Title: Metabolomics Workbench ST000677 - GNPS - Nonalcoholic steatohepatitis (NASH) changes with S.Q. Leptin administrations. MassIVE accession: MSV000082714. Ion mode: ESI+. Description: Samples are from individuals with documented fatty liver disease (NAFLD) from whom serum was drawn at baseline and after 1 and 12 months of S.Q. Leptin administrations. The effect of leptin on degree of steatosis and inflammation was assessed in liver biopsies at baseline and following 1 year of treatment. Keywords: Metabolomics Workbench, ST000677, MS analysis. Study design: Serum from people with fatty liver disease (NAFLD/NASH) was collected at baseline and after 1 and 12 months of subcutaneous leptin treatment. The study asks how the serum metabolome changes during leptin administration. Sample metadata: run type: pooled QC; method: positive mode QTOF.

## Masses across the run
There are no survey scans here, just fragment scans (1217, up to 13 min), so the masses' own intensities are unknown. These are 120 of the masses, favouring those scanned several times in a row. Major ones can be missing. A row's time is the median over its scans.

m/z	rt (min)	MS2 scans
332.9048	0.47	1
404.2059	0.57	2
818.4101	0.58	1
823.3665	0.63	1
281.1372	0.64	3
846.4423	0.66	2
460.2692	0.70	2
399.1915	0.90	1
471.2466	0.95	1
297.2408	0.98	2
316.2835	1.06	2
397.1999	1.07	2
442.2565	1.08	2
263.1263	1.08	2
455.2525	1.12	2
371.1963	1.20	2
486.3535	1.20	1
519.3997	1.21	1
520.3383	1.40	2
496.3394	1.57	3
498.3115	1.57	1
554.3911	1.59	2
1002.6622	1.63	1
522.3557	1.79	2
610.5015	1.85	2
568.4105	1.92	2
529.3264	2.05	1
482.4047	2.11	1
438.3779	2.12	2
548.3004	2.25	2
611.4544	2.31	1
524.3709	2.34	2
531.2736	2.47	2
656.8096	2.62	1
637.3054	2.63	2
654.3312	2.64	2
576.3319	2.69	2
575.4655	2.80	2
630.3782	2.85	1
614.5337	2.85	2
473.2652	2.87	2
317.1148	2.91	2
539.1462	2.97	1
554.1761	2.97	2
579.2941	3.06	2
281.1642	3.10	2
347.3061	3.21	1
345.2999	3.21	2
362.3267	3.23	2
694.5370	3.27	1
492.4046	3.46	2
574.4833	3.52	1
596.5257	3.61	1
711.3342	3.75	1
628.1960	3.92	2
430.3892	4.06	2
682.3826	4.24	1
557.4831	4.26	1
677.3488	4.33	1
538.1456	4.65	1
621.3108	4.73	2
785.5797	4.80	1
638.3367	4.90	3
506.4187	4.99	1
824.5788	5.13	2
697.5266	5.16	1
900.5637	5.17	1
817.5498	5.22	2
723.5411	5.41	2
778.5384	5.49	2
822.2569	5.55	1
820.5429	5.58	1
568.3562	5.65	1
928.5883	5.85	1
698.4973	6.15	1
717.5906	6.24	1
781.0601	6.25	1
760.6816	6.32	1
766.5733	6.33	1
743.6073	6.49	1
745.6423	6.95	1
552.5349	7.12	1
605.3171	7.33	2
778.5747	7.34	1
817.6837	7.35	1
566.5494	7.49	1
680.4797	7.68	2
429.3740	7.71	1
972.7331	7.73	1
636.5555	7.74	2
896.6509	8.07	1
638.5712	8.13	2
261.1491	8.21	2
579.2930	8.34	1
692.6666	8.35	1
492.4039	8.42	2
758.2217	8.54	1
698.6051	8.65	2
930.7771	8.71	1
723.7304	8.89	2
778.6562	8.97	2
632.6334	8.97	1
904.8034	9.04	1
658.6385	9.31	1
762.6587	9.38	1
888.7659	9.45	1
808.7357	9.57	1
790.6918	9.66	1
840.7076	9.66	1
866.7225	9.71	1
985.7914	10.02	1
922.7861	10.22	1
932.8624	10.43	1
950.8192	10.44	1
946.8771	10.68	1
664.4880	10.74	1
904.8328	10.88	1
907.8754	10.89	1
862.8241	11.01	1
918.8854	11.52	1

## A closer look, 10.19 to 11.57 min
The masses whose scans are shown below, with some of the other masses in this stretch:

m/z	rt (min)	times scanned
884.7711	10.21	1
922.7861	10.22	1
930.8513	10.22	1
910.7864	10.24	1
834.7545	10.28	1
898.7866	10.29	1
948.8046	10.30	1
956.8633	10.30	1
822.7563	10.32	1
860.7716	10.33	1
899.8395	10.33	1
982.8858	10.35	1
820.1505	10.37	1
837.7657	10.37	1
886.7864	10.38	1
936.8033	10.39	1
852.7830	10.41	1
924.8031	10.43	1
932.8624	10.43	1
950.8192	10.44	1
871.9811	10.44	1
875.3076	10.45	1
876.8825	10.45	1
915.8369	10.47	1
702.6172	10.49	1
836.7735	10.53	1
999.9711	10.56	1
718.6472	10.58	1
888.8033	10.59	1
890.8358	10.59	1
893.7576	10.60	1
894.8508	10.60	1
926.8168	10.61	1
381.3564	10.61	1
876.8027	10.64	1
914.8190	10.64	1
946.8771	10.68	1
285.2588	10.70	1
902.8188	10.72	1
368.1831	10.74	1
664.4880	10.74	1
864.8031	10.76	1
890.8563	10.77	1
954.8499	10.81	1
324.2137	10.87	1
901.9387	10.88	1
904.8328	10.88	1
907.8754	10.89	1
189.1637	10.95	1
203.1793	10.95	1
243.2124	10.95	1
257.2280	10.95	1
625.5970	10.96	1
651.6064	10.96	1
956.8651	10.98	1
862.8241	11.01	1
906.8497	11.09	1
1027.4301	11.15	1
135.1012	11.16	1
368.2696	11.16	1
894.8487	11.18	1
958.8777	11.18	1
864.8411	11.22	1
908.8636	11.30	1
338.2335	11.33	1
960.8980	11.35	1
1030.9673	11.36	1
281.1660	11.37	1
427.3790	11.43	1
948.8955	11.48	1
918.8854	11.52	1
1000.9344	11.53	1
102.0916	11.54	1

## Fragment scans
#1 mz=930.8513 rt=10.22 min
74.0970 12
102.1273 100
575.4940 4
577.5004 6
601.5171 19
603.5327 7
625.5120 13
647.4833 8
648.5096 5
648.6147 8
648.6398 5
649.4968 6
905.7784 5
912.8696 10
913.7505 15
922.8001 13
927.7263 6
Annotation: Low-mass fragments fit 102.1273 C6H16N+, 74.0970 C4H12N+.

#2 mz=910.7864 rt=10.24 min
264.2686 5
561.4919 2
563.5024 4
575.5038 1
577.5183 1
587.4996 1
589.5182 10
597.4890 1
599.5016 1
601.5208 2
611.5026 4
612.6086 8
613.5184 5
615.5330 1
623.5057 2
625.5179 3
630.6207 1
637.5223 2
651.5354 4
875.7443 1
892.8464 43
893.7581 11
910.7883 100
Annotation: Composition C58H104NO6+; not identified further.

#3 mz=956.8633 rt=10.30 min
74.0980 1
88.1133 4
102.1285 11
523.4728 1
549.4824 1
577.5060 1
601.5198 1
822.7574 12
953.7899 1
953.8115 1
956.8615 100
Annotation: Best ion formula, uncertain: C61H114NO6+. Confidence 0.64.
Assigned peaks:
- 956.8615 = C61H114NO6+ (precursor)
- 822.7574 = C51H100NO6+ (C10H14 lost)
- 601.5198 = C39H69O4+

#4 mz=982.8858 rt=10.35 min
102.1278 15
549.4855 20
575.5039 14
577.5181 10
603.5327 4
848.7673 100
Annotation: Best ion formula, uncertain: C63H116NO6+. Confidence 0.81.
Assigned peaks:
- 848.7673 = C53H102NO6+ (C10H14 lost)
- 603.5327 = C39H71O4+
- 577.5181 = C37H69O4+
- 575.5039 = C37H67O4+
- 549.4855 = C35H65O4+

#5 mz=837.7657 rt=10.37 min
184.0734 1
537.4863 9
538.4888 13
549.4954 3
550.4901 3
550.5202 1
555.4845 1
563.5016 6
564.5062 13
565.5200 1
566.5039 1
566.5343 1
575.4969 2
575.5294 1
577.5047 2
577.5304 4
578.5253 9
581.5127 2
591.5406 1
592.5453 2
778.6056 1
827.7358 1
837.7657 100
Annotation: Composition C51H101N2O6+; not identified further. Another ion of the same compound would help confirm this. Confidence 0.93.
Assigned peaks:
- 837.7657 = C51H101N2O6+ (precursor)
- 581.5127 = C36H69O5+
- 577.5304 = C36H69N2O3+
- 577.5047 = C36H67NO4+•
- 575.4969 = C32H67N2O6+
- 565.5200 = C36H69O4+
- 550.5202 = C35H68NO3+
- 549.4954 = C34H65N2O3+
- 537.4863 = C34H65O4+

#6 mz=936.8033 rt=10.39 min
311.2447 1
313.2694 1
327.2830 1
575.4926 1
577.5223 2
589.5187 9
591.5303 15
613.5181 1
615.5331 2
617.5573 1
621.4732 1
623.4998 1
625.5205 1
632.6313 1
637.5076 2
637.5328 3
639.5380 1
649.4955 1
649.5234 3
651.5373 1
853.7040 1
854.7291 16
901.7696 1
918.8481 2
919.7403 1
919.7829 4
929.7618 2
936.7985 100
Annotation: Likely formula C60H102O6 ([M+NH4]+, ion C60H106NO6+). Confidence 0.97.
Assigned peaks:
- 936.7985 = C60H106NO6+ (precursor)
- 901.7696 = C60H101O5+ (H2O + NH3 lost)
- 854.7291 = C55H98O6+•
- 651.5373 = C43H71O4+
- 649.5234 = C39H71NO6+•
- 639.5380 = C42H71O4+
- 637.5076 = C41H67NO4+•
- 632.6313 = C42H82NO2+
- 625.5205 = C41H69O4+
- 623.4998 = C41H67O4+
- 615.5331 = C40H71O4+
- 613.5181 = C40H69O4+
- 591.5303 = C38H71O4+
- 589.5187 = C38H69O4+

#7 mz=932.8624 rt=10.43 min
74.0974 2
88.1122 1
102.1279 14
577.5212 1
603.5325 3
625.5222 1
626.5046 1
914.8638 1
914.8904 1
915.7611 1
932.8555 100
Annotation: Low-mass fragments fit 102.1279 C6H16N+, 88.1122 C5H14N+, 74.0974 C4H12N+.

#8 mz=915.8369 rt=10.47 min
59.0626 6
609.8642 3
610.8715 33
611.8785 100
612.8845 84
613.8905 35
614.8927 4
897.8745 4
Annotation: Best ion formula, uncertain: C59H111O6+. Another ion of the same compound would help confirm this. Some main peaks are unassigned, so the spectrum may be mixed.

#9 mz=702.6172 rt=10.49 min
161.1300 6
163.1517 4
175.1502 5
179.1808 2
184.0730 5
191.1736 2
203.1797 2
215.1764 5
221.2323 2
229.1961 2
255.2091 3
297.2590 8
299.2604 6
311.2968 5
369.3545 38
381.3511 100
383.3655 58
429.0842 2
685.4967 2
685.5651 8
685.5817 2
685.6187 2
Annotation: Tentatively SE 28:1/20:5, CCC=CCC=CCC=CCC=CCC=CCCCC(=O)OC1CCC2(C)C(=CCC3C2CCC2(C)C(C(C)CCC(C)C(C)C)CCC32)C1 or a related isomer (C48H76O2, [M+NH4]+). Confidence 0.51. Likely class: Steroids and steroid derivatives. A better scan would help confirm this.
Assigned peaks:
- 383.3655 = C28H47+
- 381.3511 = C28H45+
- 297.2590 = C22H33+

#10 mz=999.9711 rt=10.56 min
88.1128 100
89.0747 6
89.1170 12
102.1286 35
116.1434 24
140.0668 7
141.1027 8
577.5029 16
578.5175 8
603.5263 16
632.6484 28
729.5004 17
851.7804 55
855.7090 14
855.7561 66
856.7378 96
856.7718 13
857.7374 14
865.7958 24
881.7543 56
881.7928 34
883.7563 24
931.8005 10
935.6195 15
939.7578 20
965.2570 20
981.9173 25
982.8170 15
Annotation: Low-mass fragments fit 141.1027 C7H13N2O+, 116.1434 C7H18N+, 102.1286 C6H16N+, 88.1128 C5H14N+.

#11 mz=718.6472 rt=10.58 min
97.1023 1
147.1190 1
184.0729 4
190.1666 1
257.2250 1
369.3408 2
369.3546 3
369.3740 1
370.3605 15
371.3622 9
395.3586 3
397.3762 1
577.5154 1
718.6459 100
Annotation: Probably CE 22:4, C49H80O2, as [M+NH4]+.

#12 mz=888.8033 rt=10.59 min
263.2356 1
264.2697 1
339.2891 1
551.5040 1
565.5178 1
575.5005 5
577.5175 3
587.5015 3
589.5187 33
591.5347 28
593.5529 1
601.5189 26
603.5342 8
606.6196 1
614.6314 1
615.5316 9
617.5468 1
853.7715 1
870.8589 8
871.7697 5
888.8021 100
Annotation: Lipid: TG 53:3 (C56H102O6, [M+NH4]+). Sum composition; the individual chains are not resolved.
Assigned peaks:
- 888.8021 = C56H106NO6+ (precursor)
- 871.7697 = C56H103O6+ (NH3 lost)
- 615.5316 = C40H71O4+
- 603.5342 = C39H71O4+
- 601.5189 = C39H69O4+
- 591.5347 = C38H71O4+
- 589.5187 = C38H69O4+
- 587.5015 = C38H67O4+
- 577.5175 = C37H69O4+
- 575.5005 = C37H67O4+

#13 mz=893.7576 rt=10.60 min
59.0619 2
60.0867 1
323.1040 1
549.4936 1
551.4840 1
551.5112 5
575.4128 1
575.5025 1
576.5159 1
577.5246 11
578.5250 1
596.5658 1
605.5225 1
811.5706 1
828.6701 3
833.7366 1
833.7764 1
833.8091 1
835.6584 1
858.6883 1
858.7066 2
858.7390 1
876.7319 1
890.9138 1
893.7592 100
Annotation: Appears at about the same time as scan 12, and the two masses fit one molecule, C56H102O6, as [M+NH4]+ there and [M+Na]+ here. So this ion is probably C56H102NaO6+.

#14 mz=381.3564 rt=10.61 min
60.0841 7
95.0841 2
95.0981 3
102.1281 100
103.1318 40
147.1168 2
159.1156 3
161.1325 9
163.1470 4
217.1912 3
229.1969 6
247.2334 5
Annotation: Low-mass fragments fit 161.1325 C12H17+, 102.1281 C6H16N+.

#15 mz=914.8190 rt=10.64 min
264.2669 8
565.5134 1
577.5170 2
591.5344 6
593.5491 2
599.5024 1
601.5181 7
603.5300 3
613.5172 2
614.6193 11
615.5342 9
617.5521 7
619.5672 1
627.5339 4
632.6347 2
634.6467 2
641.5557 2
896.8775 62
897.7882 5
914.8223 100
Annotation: Composition C58H108NO6+; not identified further.

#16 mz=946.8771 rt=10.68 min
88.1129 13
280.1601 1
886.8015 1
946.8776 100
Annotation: Best ion formula, uncertain: C60H116NO6+. Confidence 0.53.

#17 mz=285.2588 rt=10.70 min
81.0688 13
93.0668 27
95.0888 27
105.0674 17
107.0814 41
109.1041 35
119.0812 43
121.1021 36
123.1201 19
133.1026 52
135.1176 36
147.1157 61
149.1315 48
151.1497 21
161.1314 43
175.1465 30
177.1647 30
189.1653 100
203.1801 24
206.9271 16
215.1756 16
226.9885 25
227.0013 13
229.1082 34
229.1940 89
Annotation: Low-mass fragments fit 135.1176 C10H15+, 121.1021 C9H13+.

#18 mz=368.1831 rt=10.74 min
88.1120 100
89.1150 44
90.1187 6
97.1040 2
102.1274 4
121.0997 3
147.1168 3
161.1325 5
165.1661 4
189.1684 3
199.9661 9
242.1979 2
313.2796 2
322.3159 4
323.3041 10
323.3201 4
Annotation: Low-mass fragments fit 161.1325 C12H17+, 88.1120 C5H14N+.

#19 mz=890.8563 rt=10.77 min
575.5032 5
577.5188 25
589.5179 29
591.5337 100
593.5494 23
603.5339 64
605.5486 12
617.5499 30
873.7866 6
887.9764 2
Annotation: Best ion formula, uncertain: C57H112NO5+.
Assigned peaks:
- 605.5486 = C39H73O4+
- 593.5494 = C38H73O4+
- 591.5337 = C38H71O4+
- 577.5188 = C37H69O4+

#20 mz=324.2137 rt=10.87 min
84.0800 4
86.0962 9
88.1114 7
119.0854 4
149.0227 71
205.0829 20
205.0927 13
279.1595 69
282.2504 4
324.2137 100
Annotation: Low-mass fragments fit 119.0854 C9H11+, 88.1114 C5H14N+, 86.0962 C5H12N+, 84.0800 C5H10N+.

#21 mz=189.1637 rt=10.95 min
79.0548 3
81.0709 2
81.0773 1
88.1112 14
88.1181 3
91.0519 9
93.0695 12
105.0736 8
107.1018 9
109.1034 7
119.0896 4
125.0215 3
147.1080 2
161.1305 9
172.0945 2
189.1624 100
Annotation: Best ion formula, uncertain: C14H21+.

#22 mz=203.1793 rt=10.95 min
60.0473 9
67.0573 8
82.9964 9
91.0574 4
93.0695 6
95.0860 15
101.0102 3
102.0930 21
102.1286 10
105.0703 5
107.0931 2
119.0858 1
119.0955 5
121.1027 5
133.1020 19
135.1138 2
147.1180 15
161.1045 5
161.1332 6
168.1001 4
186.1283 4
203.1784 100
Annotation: Composition C15H23+; not identified further.

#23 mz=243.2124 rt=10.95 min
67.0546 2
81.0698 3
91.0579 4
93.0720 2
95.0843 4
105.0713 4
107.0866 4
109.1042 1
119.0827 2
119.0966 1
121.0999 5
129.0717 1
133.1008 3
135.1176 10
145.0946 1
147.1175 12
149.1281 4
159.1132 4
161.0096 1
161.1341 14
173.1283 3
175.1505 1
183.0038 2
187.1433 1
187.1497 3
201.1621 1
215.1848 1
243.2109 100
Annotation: Composition C18H27+; not identified further. A better scan would help confirm this.

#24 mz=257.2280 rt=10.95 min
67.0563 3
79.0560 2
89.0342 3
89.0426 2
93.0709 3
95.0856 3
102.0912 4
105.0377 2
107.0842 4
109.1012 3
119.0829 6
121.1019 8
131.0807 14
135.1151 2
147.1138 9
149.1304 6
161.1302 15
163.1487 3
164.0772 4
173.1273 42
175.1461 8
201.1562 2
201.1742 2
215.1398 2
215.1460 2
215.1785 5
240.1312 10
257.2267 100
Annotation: Best ion formula, uncertain: C19H29+. A better scan would help confirm this.

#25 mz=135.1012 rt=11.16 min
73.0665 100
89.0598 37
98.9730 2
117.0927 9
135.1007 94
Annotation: Mass differences fit C2H6O to 89.0598. Low-mass fragments fit 89.0598 C4H9O2+. Possible markers: 89.0598 (polyethylene glycol unit).

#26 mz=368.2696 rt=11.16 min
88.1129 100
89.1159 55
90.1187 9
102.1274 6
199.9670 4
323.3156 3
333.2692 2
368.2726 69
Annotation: Low-mass fragments fit 102.1274 C6H16N+, 88.1129 C5H14N+.

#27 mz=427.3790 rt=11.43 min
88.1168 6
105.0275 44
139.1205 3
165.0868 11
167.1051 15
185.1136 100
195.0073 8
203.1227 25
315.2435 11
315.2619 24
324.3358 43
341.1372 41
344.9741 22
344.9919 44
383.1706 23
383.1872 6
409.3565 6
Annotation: Likely formula C26H50O4 ([M+H]+, ion C26H51O4+).

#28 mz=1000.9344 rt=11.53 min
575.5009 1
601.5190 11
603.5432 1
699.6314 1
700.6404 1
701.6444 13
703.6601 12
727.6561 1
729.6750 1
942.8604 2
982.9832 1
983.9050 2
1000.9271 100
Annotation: Best ion formula, uncertain: C64H122NO6+.
Assigned peaks:
- 1000.9271 = C64H122NO6+ (precursor)
- 983.9050 = C64H119O6+ (NH3 lost)
- 942.8604 = C61H114O6+•
- 729.6750 = C48H89O4+
- 727.6561 = C48H87O4+
- 703.6601 = C46H87O4+
- 701.6444 = C46H85O4+
- 601.5190 = C39H69O4+
- 575.5009 = C37H67O4+

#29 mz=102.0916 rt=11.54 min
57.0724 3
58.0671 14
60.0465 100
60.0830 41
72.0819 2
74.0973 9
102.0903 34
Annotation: Best ion formula, uncertain: C5H12NO+.

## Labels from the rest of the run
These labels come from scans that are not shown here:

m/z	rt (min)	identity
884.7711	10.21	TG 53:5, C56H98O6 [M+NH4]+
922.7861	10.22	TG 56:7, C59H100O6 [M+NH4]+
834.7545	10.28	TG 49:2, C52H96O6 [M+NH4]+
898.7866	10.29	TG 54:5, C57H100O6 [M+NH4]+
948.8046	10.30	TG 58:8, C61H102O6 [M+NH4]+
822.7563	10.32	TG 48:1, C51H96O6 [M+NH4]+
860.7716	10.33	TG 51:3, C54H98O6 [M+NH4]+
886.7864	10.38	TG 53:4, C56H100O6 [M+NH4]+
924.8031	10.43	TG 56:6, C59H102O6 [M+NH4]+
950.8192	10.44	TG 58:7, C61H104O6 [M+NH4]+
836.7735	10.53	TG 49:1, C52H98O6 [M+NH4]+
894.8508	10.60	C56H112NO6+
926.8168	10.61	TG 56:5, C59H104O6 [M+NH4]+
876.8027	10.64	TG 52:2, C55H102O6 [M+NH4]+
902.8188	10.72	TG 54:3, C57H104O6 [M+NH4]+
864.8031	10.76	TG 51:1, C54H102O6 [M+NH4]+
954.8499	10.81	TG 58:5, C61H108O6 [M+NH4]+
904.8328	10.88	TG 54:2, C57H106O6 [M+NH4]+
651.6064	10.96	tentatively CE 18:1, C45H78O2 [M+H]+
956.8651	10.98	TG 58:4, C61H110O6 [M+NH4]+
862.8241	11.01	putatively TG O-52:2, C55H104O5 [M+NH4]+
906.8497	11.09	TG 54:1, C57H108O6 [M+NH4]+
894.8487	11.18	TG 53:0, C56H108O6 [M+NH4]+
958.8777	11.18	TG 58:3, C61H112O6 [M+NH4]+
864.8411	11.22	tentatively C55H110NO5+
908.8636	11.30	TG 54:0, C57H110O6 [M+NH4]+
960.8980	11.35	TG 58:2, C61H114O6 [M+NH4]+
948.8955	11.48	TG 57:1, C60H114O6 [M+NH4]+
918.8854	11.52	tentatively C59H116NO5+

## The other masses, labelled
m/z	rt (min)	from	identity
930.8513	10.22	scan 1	unknown
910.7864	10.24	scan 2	probably C58H104NO6+
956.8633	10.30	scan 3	tentatively C61H114NO6+
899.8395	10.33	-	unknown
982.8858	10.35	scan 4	tentatively C63H116NO6+
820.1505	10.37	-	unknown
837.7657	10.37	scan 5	probably C51H101N2O6+
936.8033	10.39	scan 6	probably C60H102O6 [M+NH4]+
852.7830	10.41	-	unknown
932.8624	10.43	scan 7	unknown
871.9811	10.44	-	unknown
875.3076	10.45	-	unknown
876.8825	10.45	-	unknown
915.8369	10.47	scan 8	tentatively C59H111O6+ (the spectrum may be mixed)
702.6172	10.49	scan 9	tentatively SE 28:1/20:5 or an isomer, C48H76O2 [M+NH4]+
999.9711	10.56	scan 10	unknown
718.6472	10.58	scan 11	likely CE 22:4, C49H80O2 [M+NH4]+
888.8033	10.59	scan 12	TG 53:3, C56H102O6 [M+NH4]+
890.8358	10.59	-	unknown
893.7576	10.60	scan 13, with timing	probably [M+Na]+ of the molecule that gives 888.8033 (TG 53:3)
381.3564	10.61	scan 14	unknown
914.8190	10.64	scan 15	probably C58H108NO6+
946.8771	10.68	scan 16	tentatively C60H116NO6+
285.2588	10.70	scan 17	unknown
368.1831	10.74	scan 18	unknown
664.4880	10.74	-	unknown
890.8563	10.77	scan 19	tentatively C57H112NO5+
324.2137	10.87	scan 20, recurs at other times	unknown (perhaps background, or a peak's tail)
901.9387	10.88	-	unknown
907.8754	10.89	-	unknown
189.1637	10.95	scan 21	tentatively C14H21+
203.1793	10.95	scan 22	probably C15H23+
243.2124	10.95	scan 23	probably C18H27+
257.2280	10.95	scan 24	tentatively C19H29+
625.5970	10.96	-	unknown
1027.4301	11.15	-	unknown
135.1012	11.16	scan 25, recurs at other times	unknown (perhaps background, or a peak's tail)
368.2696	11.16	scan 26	unknown
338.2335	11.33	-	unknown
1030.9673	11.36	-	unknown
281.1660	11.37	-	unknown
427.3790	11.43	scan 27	probably C26H50O4 [M+H]+
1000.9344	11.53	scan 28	tentatively C64H122NO6+
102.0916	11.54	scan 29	tentatively C5H12NO+

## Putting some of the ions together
- At 10.59 min, 2 masses probably come from one molecule, TG 53:3 (C56H102O6): 888.8033 [M+NH4]+ and 893.7576 [M+Na]+.